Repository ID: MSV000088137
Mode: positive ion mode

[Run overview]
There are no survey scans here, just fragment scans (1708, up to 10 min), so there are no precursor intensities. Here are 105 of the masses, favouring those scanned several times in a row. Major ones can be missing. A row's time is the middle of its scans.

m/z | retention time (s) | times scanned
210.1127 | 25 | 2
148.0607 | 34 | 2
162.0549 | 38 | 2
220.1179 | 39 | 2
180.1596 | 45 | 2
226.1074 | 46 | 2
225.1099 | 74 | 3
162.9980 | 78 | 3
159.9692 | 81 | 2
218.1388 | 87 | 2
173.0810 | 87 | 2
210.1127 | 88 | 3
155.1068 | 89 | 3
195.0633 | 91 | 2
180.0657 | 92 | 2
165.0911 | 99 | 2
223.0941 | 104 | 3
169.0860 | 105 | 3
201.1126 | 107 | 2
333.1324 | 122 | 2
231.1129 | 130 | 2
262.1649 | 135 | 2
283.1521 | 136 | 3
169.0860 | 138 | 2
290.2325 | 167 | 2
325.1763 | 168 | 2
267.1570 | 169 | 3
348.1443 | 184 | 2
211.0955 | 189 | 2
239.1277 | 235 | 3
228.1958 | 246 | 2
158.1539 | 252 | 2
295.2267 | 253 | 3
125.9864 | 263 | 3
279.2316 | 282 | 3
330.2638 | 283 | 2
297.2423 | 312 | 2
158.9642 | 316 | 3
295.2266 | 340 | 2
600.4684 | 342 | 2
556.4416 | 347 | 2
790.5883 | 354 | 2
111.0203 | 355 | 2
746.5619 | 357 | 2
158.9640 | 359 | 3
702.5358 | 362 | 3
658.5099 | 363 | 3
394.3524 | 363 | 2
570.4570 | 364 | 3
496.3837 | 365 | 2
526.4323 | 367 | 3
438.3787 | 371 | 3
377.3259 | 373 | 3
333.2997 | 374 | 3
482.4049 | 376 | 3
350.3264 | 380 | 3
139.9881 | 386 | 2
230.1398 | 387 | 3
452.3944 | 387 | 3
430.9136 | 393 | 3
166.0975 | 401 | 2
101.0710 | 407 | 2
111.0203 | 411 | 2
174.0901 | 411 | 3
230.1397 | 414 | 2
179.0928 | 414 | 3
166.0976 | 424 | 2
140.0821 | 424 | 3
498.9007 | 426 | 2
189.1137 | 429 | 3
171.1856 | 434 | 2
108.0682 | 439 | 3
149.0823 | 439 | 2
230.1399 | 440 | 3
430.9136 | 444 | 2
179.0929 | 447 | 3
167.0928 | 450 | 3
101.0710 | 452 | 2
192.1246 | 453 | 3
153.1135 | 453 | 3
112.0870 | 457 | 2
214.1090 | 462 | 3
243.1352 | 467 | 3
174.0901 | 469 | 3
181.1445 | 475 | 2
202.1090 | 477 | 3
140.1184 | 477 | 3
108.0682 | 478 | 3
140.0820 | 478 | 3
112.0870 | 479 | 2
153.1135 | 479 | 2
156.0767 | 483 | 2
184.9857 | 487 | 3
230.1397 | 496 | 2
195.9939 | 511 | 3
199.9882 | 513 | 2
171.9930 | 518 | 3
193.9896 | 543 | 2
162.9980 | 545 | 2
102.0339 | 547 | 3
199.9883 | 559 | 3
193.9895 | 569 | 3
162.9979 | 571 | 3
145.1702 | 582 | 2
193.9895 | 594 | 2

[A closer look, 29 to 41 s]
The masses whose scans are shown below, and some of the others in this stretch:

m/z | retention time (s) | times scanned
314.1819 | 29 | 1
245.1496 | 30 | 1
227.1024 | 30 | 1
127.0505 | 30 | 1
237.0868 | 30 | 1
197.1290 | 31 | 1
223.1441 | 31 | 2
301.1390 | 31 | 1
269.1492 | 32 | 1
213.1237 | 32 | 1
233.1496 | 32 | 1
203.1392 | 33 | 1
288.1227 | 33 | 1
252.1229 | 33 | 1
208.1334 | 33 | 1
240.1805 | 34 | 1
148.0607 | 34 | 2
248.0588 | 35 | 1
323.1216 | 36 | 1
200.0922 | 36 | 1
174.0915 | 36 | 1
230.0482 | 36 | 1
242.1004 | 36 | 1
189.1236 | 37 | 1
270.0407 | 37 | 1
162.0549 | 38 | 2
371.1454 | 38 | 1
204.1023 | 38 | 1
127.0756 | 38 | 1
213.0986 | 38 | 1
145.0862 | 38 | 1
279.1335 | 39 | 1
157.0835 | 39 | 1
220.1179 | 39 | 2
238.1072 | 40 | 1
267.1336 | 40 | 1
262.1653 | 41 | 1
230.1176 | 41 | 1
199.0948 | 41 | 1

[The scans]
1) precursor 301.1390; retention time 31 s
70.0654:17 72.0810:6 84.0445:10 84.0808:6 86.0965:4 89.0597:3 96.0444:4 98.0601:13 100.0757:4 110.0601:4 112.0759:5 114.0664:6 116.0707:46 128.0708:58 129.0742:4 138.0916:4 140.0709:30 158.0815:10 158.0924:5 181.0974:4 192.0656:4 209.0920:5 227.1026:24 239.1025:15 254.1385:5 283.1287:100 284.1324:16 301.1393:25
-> Ion C13H21N2O6+, likely [M+H]+ of C13H20N2O6; structure open.
Peak assignments: m/z 301.1393 C13H21N2O6+ (precursor) | m/z 283.1287 C13H19N2O5+ (H2O lost) | m/z 239.1025 C11H15N2O4+ (C2H6O2 lost) | m/z 227.1026 C10H15N2O4+ (C3H6O2 lost) | m/z 209.0920 C10H13N2O3+ (C3H8O3 lost) | m/z 192.0656 C10H10NO3+ | m/z 181.0974 C9H13N2O2+ | m/z 158.0815 C7H12NO3+ | m/z 140.0709 C7H10NO2+ | m/z 128.0708 C6H10NO2+ | m/z 116.0707 C5H10NO2+ | m/z 112.0759 C6H10NO+ | m/z 100.0757 C5H10NO+ | m/z 98.0601 C5H8NO+ | m/z 86.0965 C5H12N+ | m/z 84.0808 C5H10N+ | m/z 84.0445 C4H6NO+ | m/z 72.0810 C4H10N+ | m/z 70.0654 C4H8N+

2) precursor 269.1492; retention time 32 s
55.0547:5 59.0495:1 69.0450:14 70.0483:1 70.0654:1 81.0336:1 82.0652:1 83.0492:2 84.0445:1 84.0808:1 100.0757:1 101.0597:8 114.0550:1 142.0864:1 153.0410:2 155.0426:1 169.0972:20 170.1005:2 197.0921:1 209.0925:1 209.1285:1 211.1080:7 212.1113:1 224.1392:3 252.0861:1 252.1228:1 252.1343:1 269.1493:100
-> Ion formula probably C13H21N2O4+.
Peak assignments: m/z 269.1493 C13H21N2O4+ (precursor) | m/z 252.1228 C13H18NO4+ (NH3 lost) | m/z 211.1080 C10H15N2O3+ (C3H6O lost) | m/z 209.1285 C11H17N2O2+ (C2H4O2 lost) | m/z 197.0921 C9H13N2O3+ (C4H8O lost) | m/z 169.0972 C8H13N2O2+ | m/z 142.0864 C7H12NO2+ | m/z 101.0597 C5H9O2+ | m/z 84.0808 C5H10N+ | m/z 83.0492 C5H7O+ | m/z 81.0336 C5H5O+ | m/z 70.0654 C4H8N+ | m/z 69.0450 C3H5N2+ | m/z 59.0495 C3H7O+ | m/z 55.0547 C4H7+
Ranked candidates for C13H21N2O4 [M]+: O=C(O)CCCCn1cc[n+](CCCCC(=O)O)c1 (in silico): 0.17 | not listed: 0.83

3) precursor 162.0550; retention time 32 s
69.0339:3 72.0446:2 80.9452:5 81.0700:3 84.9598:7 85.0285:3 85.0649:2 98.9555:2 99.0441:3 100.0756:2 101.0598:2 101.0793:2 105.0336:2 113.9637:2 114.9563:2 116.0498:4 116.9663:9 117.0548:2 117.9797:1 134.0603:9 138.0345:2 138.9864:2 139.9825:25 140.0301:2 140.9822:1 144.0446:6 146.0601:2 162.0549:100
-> Ion formula probably C9H8NO2+.

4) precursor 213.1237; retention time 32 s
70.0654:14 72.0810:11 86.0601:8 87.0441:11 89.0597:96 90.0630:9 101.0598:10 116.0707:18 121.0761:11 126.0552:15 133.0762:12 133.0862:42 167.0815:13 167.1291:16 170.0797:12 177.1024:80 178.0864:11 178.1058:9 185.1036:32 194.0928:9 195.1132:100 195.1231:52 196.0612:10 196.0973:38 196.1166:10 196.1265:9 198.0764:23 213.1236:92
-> Ion C10H17N2O3+, likely [M+H]+ of C10H16N2O3; structure open.
Peak assignments: m/z 213.1236 C10H17N2O3+ (precursor) | m/z 196.0973 C10H14NO3+ (NH3 lost) | m/z 195.1132 C10H15N2O2+ (H2O lost) | m/z 178.0864 C10H12NO2+ (H2O + NH3 lost) | m/z 177.1024 C10H13N2O+ (2 H2O lost) | m/z 167.0815 C8H11N2O2+ (C2H6O lost) | m/z 133.0862 C6H13O3+ (C4H4N2 lost) | m/z 133.0762 C8H9N2+ | m/z 126.0552 C6H8NO2+ (C4H9NO lost) | m/z 121.0761 C7H9N2+ (C3H8O3 lost) | m/z 116.0707 C5H10NO2+ (C5H7NO lost) | m/z 101.0598 C5H9O2+ | m/z 89.0597 C4H9O2+ | m/z 87.0441 C4H7O2+ | m/z 86.0601 C4H8NO+ | m/z 72.0810 C4H10N+ | m/z 70.0654 C4H8N+
Ranked candidates for C10H16N2O3 [M+H]+: OCCc1cnc(CCO)c(CCO)n1 (in silico): 0.13 | not listed: 0.87

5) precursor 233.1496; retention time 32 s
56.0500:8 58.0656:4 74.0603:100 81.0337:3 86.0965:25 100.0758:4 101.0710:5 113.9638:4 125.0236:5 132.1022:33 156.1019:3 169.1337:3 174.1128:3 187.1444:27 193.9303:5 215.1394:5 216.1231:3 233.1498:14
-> Ion C10H21N2O4+, likely [M+H]+ of C10H20N2O4; structure open.
Peak assignments: m/z 233.1498 C10H21N2O4+ (precursor) | m/z 215.1394 C10H19N2O3+ (H2O lost) | m/z 187.1444 C9H19N2O2+ (CH2O2 lost) | m/z 132.1022 C6H14NO2+ | m/z 125.0236 C6H5O3+ | m/z 101.0710 C4H9N2O+ | m/z 100.0758 C5H10NO+ | m/z 86.0965 C5H12N+ | m/z 74.0603 C3H8NO+ | m/z 56.0500 C3H6N+

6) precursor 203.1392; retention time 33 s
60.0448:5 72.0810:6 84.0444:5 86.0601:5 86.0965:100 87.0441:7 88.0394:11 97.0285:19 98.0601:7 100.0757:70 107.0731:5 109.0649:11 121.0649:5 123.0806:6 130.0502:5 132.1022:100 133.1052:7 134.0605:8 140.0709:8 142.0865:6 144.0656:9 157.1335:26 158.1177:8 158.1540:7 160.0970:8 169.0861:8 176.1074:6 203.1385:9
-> Ion C9H19N2O3+, likely [M+H]+ of C9H18N2O3; structure open. Class: Carboxylic acids and derivatives.
Peak assignments: m/z 203.1385 C9H19N2O3+ (precursor) | m/z 160.0970 C7H14NO3+ (C2H5N lost) | m/z 158.1177 C8H16NO2+ (CH3NO lost) | m/z 157.1335 C8H17N2O+ (CH2O2 lost) | m/z 144.0656 C6H10NO3+ (C3H9N lost) | m/z 142.0865 C7H12NO2+ (C2H7NO lost) | m/z 140.0709 C7H10NO2+ | m/z 132.1022 C6H14NO2+ (C3H5NO lost) | m/z 130.0502 C5H8NO3+ (C4H11N lost) | m/z 123.0806 C8H11O+ | m/z 121.0649 C8H9O+ | m/z 109.0649 C7H9O+ | m/z 100.0757 C5H10NO+ | m/z 98.0601 C5H8NO+ | m/z 97.0285 C5H5O2+ | m/z 88.0394 C3H6NO2+ | m/z 87.0441 C4H7O2+ | m/z 86.0965 C5H12N+ | m/z 86.0601 C4H8NO+ | m/z 84.0444 C4H6NO+ | m/z 72.0810 C4H10N+ | m/z 60.0448 C2H6NO+
Ranked candidates for C9H18N2O3 [M+H]+: Ala-Leu, CC(C)CC(NC(=O)C(C)N)C(=O)O: 0.11 | Ala-Ile, CCC(C)C(NC(=O)C(C)N)C(=O)O: 0.08 | not listed: 0.81

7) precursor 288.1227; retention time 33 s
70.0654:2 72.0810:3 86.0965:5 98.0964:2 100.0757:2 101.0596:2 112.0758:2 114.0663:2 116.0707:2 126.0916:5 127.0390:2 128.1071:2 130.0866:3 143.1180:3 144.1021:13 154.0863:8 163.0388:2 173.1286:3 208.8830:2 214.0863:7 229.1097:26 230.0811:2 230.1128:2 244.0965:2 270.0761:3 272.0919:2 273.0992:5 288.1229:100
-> Ion formula probably C16H18NO4+.
Peak assignments: m/z 288.1229 C16H18NO4+ (precursor) | m/z 273.0992 C15H15NO4+• | m/z 272.0919 C15H14NO4+ (CH4 lost) | m/z 244.0965 C14H14NO3+ (C2H4O lost) | m/z 230.0811 C13H12NO3+ (C3H6O lost) | m/z 229.1097 C14H15NO2+• | m/z 214.0863 C13H12NO2+ (C3H6O2 lost) | m/z 163.0388 C9H7O3+ | m/z 154.0863 C8H12NO2+ | m/z 130.0866 C6H12NO2+ | m/z 127.0390 C6H7O3+ | m/z 126.0916 C7H12NO+ | m/z 116.0707 C5H10NO2+ | m/z 112.0758 C6H10NO+ | m/z 101.0596 C5H9O2+ | m/z 100.0757 C5H10NO+ | m/z 98.0964 C6H12N+ | m/z 86.0965 C5H12N+ | m/z 72.0810 C4H10N+ | m/z 70.0654 C4H8N+

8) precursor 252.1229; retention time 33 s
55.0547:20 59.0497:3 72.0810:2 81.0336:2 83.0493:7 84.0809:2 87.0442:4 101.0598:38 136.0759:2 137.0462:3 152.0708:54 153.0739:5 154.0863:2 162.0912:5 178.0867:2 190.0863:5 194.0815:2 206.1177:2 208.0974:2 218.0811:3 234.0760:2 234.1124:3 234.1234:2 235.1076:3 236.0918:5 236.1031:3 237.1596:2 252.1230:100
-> Composition C13H18NO4+; not identified further.
Peak assignments: m/z 252.1230 C13H18NO4+ (precursor) | m/z 236.0918 C12H14NO4+ (CH4 lost) | m/z 234.1124 C13H16NO3+ (H2O lost) | m/z 218.0811 C12H12NO3+ | m/z 206.1177 C12H16NO2+ (CH2O2 lost) | m/z 194.0815 C10H12NO3+ (C3H6O lost) | m/z 190.0863 C11H12NO2+ (C2H6O2 lost) | m/z 162.0912 C10H12NO+ (C3H6O3 lost) | m/z 152.0708 C8H10NO2+ | m/z 101.0598 C5H9O2+ | m/z 87.0442 C4H7O2+ | m/z 83.0493 C5H7O+ | m/z 59.0497 C3H7O+ | m/z 55.0547 C4H7+

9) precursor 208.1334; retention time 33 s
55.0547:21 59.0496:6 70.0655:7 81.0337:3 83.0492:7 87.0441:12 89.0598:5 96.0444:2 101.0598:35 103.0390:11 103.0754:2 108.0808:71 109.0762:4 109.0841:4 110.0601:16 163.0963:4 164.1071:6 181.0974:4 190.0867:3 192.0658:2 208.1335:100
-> Composition C12H18NO2+; not identified further.
Peak assignments: m/z 208.1335 C12H18NO2+ (precursor) | m/z 164.1071 C10H14NO+ (C2H4O lost) | m/z 110.0601 C6H8NO+ (C6H10O lost) | m/z 108.0808 C7H10N+ | m/z 101.0598 C5H9O2+ | m/z 87.0441 C4H7O2+ | m/z 83.0492 C5H7O+ | m/z 81.0337 C5H5O+ | m/z 70.0655 C4H8N+ | m/z 59.0496 C3H7O+ | m/z 55.0547 C4H7+

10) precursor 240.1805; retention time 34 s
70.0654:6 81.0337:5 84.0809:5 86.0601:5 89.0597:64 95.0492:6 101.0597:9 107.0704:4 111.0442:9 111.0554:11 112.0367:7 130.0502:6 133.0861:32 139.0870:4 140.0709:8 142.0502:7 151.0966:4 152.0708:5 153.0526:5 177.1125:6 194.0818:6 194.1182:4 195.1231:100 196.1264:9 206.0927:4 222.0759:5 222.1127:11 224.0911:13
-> Ion C10H26NO5+, likely [M+NH4]+ of C10H22O5; structure open.
Peak assignments: m/z 195.1231 C8H19O5+ (C2H7N lost) | m/z 177.1125 C8H17O4+ | m/z 151.0966 C6H15O4+ (C4H11NO lost) | m/z 111.0442 C6H7O2+ | m/z 107.0704 C4H11O3+ | m/z 101.0597 C5H9O2+ | m/z 95.0492 C6H7O+ | m/z 89.0597 C4H9O2+ | m/z 81.0337 C5H5O+
Ranked candidates for C10H22O5 [M+NH4]+: 3,6,9,12-Tetraoxatetradecan-1-ol, CCOCCOCCOCCOCCO: 0.43 | not listed: 0.57

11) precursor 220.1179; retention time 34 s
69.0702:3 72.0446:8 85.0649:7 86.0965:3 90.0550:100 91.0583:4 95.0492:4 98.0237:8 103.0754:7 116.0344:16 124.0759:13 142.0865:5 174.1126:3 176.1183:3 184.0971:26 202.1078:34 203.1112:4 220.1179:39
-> pantothenic acid, C9H17NO5, [M+H]+, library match (level 2). SMILES CC(C)(CO)C(O)C(=O)NCCC(=O)O No standard was run, so an isomer is possible.
Peak assignments: m/z 220.1179 C9H18NO5+ (precursor) | m/z 202.1078 C9H16NO4+ (H2O lost) | m/z 184.0971 C9H14NO3+ (2 H2O lost) | m/z 174.1126 C8H16NO3+ (CH2O2 lost) | m/z 142.0865 C7H12NO2+ (C2H6O3 lost) | m/z 124.0759 C7H10NO+ | m/z 116.0344 C4H6NO3+ (piece *C(=O)NCCC(=O)O) | m/z 103.0754 C5H11O2+ (piece *C(O)C(C)(C)CO) | m/z 98.0237 C4H4NO2+ | m/z 95.0492 C6H7O+ | m/z 90.0550 C3H8NO2+ | m/z 86.0965 C5H12N+ | m/z 85.0649 C5H9O+ | m/z 72.0446 C3H6NO+ | m/z 69.0702 C5H9+

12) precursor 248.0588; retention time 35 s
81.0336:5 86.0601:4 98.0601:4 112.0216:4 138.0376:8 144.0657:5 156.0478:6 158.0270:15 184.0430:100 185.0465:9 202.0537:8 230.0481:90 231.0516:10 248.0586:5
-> Ion C9H14NO5S+, likely [M+H]+ of C9H13NO5S; structure open. Class: Carboxylic acids and derivatives.
Peak assignments: m/z 248.0586 C9H14NO5S+ (precursor) | m/z 230.0481 C9H12NO4S+ (H2O lost) | m/z 202.0537 C8H12NO3S+ (CH2O2 lost) | m/z 184.0430 C8H10NO2S+ (CH2O2 + H2O lost) | m/z 158.0270 C6H8NO2S+ (C3H6O3 lost) | m/z 156.0478 C7H10NOS+ (C2H4O4 lost) | m/z 144.0657 C6H10NO3+ | m/z 138.0376 C7H8NS+ | m/z 112.0216 C5H6NS+ | m/z 81.0336 C5H5O+
Ranked candidates for C9H13NO5S [M+H]+: CSCCC(NC(=O)C=CC(=O)O)C(=O)O: 0.33 | C=C(C(=O)O)C(=O)NC(CCSC)C(=O)O (in silico): 0.04 | not listed: 0.63

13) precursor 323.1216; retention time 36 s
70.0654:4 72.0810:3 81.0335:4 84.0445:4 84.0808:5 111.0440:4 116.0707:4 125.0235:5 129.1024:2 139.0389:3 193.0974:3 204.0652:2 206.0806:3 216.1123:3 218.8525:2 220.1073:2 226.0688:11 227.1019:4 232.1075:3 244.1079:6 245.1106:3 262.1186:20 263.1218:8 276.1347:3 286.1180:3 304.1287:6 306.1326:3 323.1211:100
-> Appears at about the same time as scan 1, and together they fit one molecule, C13H20N2O6, as [M+H]+ there and [M+Na]+ here. The ion is then C13H20N2NaO6+.
Peak assignments: m/z 323.1211 C13H20N2NaO6+ (precursor) | m/z 232.1075 C12H17NaO3+• | m/z 227.1019 C10H15N2O4+ (C3H5NaO2 lost) | m/z 226.0688 C8H13NNaO5+ (C5H7NO lost) | m/z 216.1123 C12H17NaO2+• | m/z 206.0806 C11H12NO3+ | m/z 204.0652 C11H10NO3+ | m/z 193.0974 C10H13N2O2+ | m/z 139.0389 C7H7O3+ | m/z 129.1024 C6H13N2O+ | m/z 125.0235 C6H5O3+ | m/z 116.0707 C5H10NO2+ | m/z 111.0440 C6H7O2+ | m/z 84.0808 C5H10N+ | m/z 84.0445 C4H6NO+ | m/z 81.0335 C5H5O+ | m/z 72.0810 C4H10N+ | m/z 70.0654 C4H8N+

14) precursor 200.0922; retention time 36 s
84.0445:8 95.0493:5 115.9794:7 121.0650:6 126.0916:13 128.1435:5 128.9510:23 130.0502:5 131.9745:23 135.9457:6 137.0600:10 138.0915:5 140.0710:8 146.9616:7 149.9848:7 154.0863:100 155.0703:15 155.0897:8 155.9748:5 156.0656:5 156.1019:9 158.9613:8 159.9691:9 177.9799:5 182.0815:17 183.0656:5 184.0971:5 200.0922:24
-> Ion formula probably C9H14NO4+.
Peak assignments: m/z 200.0922 C9H14NO4+ (precursor) | m/z 183.0656 C9H11O4+ (NH3 lost) | m/z 182.0815 C9H12NO3+ (H2O lost) | m/z 156.1019 C8H14NO2+ (CO2 lost) | m/z 156.0656 C7H10NO3+ (C2H4O lost) | m/z 155.0703 C8H11O3+ (CH3NO lost) | m/z 154.0863 C8H12NO2+ (CH2O2 lost) | m/z 140.0710 C7H10NO2+ (C2H4O2 lost) | m/z 138.0915 C8H12NO+ (CH2O3 lost) | m/z 137.0600 C8H9O2+ (CH5NO2 lost) | m/z 130.0502 C5H8NO3+ (C4H6O lost) | m/z 126.0916 C7H12NO+ (C2H2O3 lost) | m/z 121.0650 C8H9O+ (CH5NO3 lost) | m/z 95.0493 C6H7O+ | m/z 84.0445 C4H6NO+

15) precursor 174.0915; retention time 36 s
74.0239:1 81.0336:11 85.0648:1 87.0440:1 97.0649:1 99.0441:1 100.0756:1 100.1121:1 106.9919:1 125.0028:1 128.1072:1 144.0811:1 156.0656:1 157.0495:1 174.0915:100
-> Ion formula probably C11H12NO+. A better scan would help confirm this.
Peak assignments: m/z 174.0915 C11H12NO+ (precursor) | m/z 144.0811 C10H10N+ (CH2O lost) | m/z 97.0649 C6H9O+ (C5H3N lost) | m/z 85.0648 C5H9O+ (C6H3N lost) | m/z 81.0336 C5H5O+ (C6H7N lost)

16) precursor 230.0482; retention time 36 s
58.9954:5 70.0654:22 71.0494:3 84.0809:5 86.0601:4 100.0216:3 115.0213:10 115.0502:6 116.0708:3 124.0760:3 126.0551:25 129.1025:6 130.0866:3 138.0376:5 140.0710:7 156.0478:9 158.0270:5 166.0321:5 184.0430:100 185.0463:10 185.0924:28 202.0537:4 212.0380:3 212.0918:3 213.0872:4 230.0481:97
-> Composition C9H12NO4S+; not identified further.
Peak assignments: m/z 230.0481 C9H12NO4S+ (precursor) | m/z 184.0430 C8H10NO2S+ (CH2O2 lost) | m/z 166.0321 C8H8NOS+ (CH2O2 + H2O lost) | m/z 158.0270 C6H8NO2S+ (C3H4O2 lost) | m/z 156.0478 C7H10NOS+ (C2H2O3 lost) | m/z 140.0710 C7H10NO2+ (C2H2O2S lost) | m/z 138.0376 C7H8NS+ (C2H4O4 lost) | m/z 126.0551 C6H8NO2+ | m/z 115.0213 C5H7OS+ | m/z 86.0601 C4H8NO+ | m/z 84.0809 C5H10N+ | m/z 70.0654 C4H8N+ | m/z 58.9954 C2H3S+

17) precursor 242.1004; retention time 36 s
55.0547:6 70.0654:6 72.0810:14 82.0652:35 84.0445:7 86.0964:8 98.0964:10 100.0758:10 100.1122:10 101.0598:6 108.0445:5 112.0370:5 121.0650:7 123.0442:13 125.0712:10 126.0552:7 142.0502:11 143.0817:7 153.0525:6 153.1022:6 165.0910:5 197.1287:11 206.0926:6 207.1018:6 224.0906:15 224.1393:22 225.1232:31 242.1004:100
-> Comes out with scan 11, and together they fit one molecule, C9H17NO5, as [M+H]+ there and [M+Na]+ here. Tentatively pantothenic acid, CC(C)(CO)C(O)C(=O)NCCC(=O)O (C9H17NO5, [M+Na]+). A better scan would help confirm this.
Peak assignments: m/z 242.1004 C9H17NNaO5+ (precursor) | m/z 153.0525 C6H10NaO3+ (C3H7NO2 lost) | m/z 142.0502 C6H8NO3+ | m/z 126.0552 C6H8NO2+ | m/z 123.0442 C7H7O2+ | m/z 121.0650 C8H9O+ | m/z 112.0370 C3H7NNaO2+ | m/z 108.0445 C6H6NO+ | m/z 101.0598 C5H9O2+ | m/z 100.1122 C6H14N+ | m/z 100.0758 C5H10NO+ | m/z 98.0964 C6H12N+ | m/z 86.0964 C5H12N+ | m/z 84.0445 C4H6NO+ | m/z 82.0652 C5H8N+ | m/z 72.0810 C4H10N+ | m/z 70.0654 C4H8N+ | m/z 55.0547 C4H7+
Ranked candidates for C9H17NO5 [M+Na]+: pantothenic acid, CC(C)(CO)C(O)C(=O)NCCC(=O)O: 0.52 | not listed: 0.48

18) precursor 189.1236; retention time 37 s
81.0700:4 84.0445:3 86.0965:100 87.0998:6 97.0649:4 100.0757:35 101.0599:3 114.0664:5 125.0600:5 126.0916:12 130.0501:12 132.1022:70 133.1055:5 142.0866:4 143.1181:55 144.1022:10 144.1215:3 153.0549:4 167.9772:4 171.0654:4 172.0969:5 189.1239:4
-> Ion C8H17N2O3+, likely [M+H]+ of C8H16N2O3; structure open.
Peak assignments: m/z 189.1239 C8H17N2O3+ (precursor) | m/z 172.0969 C8H14NO3+ (NH3 lost) | m/z 144.1022 C7H14NO2+ (CH3NO lost) | m/z 143.1181 C7H15N2O+ (CH2O2 lost) | m/z 132.1022 C6H14NO2+ (C2H3NO lost) | m/z 130.0501 C5H8NO3+ (C3H9N lost) | m/z 126.0916 C7H12NO+ (CH5NO2 lost) | m/z 125.0600 C7H9O2+ | m/z 100.0757 C5H10NO+ (C3H7NO2 lost) | m/z 97.0649 C6H9O+ (C2H8N2O2 lost) | m/z 86.0965 C5H12N+
Ranked candidates for C8H16N2O3 [M+H]+: Gly-Ile, CCC(C)C(NC(=O)CN)C(=O)O: 0.17 | Gly-Leu, CC(C)CC(NC(=O)CN)C(=O)O: 0.09 | not listed: 0.74

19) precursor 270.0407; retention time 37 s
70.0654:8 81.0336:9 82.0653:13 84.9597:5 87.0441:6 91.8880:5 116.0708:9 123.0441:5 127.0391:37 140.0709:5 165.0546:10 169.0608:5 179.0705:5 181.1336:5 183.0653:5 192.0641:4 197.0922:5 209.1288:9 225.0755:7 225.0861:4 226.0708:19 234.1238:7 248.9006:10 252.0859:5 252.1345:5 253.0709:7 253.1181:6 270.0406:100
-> Elutes with scan 12, and together they fit one molecule, C9H13NO5S, as [M+H]+ there and [M+Na]+ here. That would make the ion C9H13NNaO5S+.
Peak assignments: m/z 270.0406 C9H13NNaO5S+ (precursor) | m/z 192.0641 C8H11NNaO3+ (CH2O2S lost) | m/z 183.0653 C9H11O4+ (H2NNaOS lost) | m/z 165.0546 C9H9O3+ | m/z 140.0709 C7H10NO2+ | m/z 127.0391 C6H7O3+ | m/z 123.0441 C7H7O2+ | m/z 116.0708 C5H10NO2+ | m/z 87.0441 C4H7O2+ | m/z 82.0653 C5H8N+ | m/z 81.0336 C5H5O+ | m/z 70.0654 C4H8N+

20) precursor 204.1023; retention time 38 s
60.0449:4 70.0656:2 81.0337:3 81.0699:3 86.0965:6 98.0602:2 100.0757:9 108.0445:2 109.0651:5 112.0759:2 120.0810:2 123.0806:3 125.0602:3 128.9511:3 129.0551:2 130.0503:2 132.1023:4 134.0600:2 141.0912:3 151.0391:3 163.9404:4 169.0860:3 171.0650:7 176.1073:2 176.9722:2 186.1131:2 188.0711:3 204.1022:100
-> Ion formula probably C12H14NO2+. A better scan would help confirm this.
Peak assignments: m/z 204.1022 C12H14NO2+ (precursor) | m/z 188.0711 C11H10NO2+ (CH4 lost) | m/z 176.1073 C11H14NO+ (CO lost) | m/z 134.0600 C8H8NO+ (C4H6O lost) | m/z 125.0602 C7H9O2+ (C5H5N lost) | m/z 123.0806 C8H11O+ (C4H3NO lost) | m/z 120.0810 C8H10N+ (C4H4O2 lost) | m/z 112.0759 C6H10NO+ (C6H4O lost) | m/z 109.0651 C7H9O+ (C5H5NO lost) | m/z 108.0445 C6H6NO+ (C6H8O lost) | m/z 100.0757 C5H10NO+ | m/z 98.0602 C5H8NO+ | m/z 81.0699 C6H9+ | m/z 81.0337 C5H5O+ | m/z 70.0656 C4H8N+ | m/z 60.0449 C2H6NO+

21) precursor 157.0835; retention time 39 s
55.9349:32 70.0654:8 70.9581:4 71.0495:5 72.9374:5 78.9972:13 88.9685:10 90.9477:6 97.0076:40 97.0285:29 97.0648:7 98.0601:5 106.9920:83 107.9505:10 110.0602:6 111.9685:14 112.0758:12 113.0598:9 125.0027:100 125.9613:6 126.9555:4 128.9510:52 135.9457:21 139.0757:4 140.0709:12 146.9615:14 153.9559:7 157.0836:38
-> Ion formula probably C6H14NaO3+. A better scan would help confirm this. Much of the strong signal is not assigned to this ion.

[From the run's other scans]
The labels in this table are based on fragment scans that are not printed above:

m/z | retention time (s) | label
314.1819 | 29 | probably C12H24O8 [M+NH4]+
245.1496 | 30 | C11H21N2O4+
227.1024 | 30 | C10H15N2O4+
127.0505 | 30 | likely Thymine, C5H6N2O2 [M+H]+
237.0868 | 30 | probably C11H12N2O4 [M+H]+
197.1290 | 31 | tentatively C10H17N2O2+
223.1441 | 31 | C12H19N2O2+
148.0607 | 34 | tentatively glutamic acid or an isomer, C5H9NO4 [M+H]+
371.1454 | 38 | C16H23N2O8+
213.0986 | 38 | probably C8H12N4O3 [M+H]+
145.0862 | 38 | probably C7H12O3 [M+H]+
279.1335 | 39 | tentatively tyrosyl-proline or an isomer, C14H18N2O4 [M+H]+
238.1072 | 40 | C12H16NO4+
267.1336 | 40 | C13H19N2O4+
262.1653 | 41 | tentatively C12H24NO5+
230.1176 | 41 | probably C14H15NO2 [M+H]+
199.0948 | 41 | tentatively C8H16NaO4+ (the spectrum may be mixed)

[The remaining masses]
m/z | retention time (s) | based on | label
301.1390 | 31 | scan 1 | probably C13H20N2O6 [M+H]+
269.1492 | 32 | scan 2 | tentatively C13H21N2O4+
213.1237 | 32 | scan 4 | probably C10H16N2O3 [M+H]+
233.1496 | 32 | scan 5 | probably C10H20N2O4 [M+H]+
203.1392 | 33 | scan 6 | probably C9H18N2O3 [M+H]+
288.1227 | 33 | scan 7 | tentatively C16H18NO4+
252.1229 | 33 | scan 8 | C13H18NO4+
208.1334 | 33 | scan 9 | C12H18NO2+
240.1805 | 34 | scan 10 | probably C10H22O5 [M+NH4]+
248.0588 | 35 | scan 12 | probably C9H13NO5S [M+H]+
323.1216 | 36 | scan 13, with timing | probably [M+Na]+ of the molecule that gives 301.1390 (C13H20N2O6)
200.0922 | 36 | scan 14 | tentatively C9H14NO4+
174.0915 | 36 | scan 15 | tentatively C11H12NO+
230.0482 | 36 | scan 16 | C9H12NO4S+
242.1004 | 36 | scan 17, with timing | probably [M+Na]+ of the molecule that gives 220.1179 (putatively pantothenic acid)
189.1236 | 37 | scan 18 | probably C8H16N2O3 [M+H]+
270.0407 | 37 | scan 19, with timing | probably [M+Na]+ of the molecule that gives 248.0588 (C9H13NO5S)
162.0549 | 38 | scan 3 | tentatively C9H8NO2+
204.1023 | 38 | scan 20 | tentatively C12H14NO2+
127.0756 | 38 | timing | probably [M+H-H2O]+ of the molecule that gives 145.0862 (C7H12O3)
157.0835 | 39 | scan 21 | tentatively C6H14NaO3+ (the spectrum may be mixed)
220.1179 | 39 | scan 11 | putatively pantothenic acid, C9H17NO5 [M+H]+

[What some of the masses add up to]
- At 31 s, 2 masses probably come from one molecule, C13H20N2O6: 301.1390 [M+H]+ and 323.1216 [M+Na]+.
- At 35 s, 2 masses probably come from one molecule, C9H13NO5S: 248.0588 [M+H]+ and 270.0407 [M+Na]+.
- At 38 s, 2 masses probably come from one molecule, C7H12O3: 145.0862 [M+H]+ and 127.0756 [M+H-H2O]+.
- At 39 s, 2 masses probably come from one molecule, putatively pantothenic acid (C9H17NO5): 220.1179 [M+H]+ and 242.1004 [M+Na]+.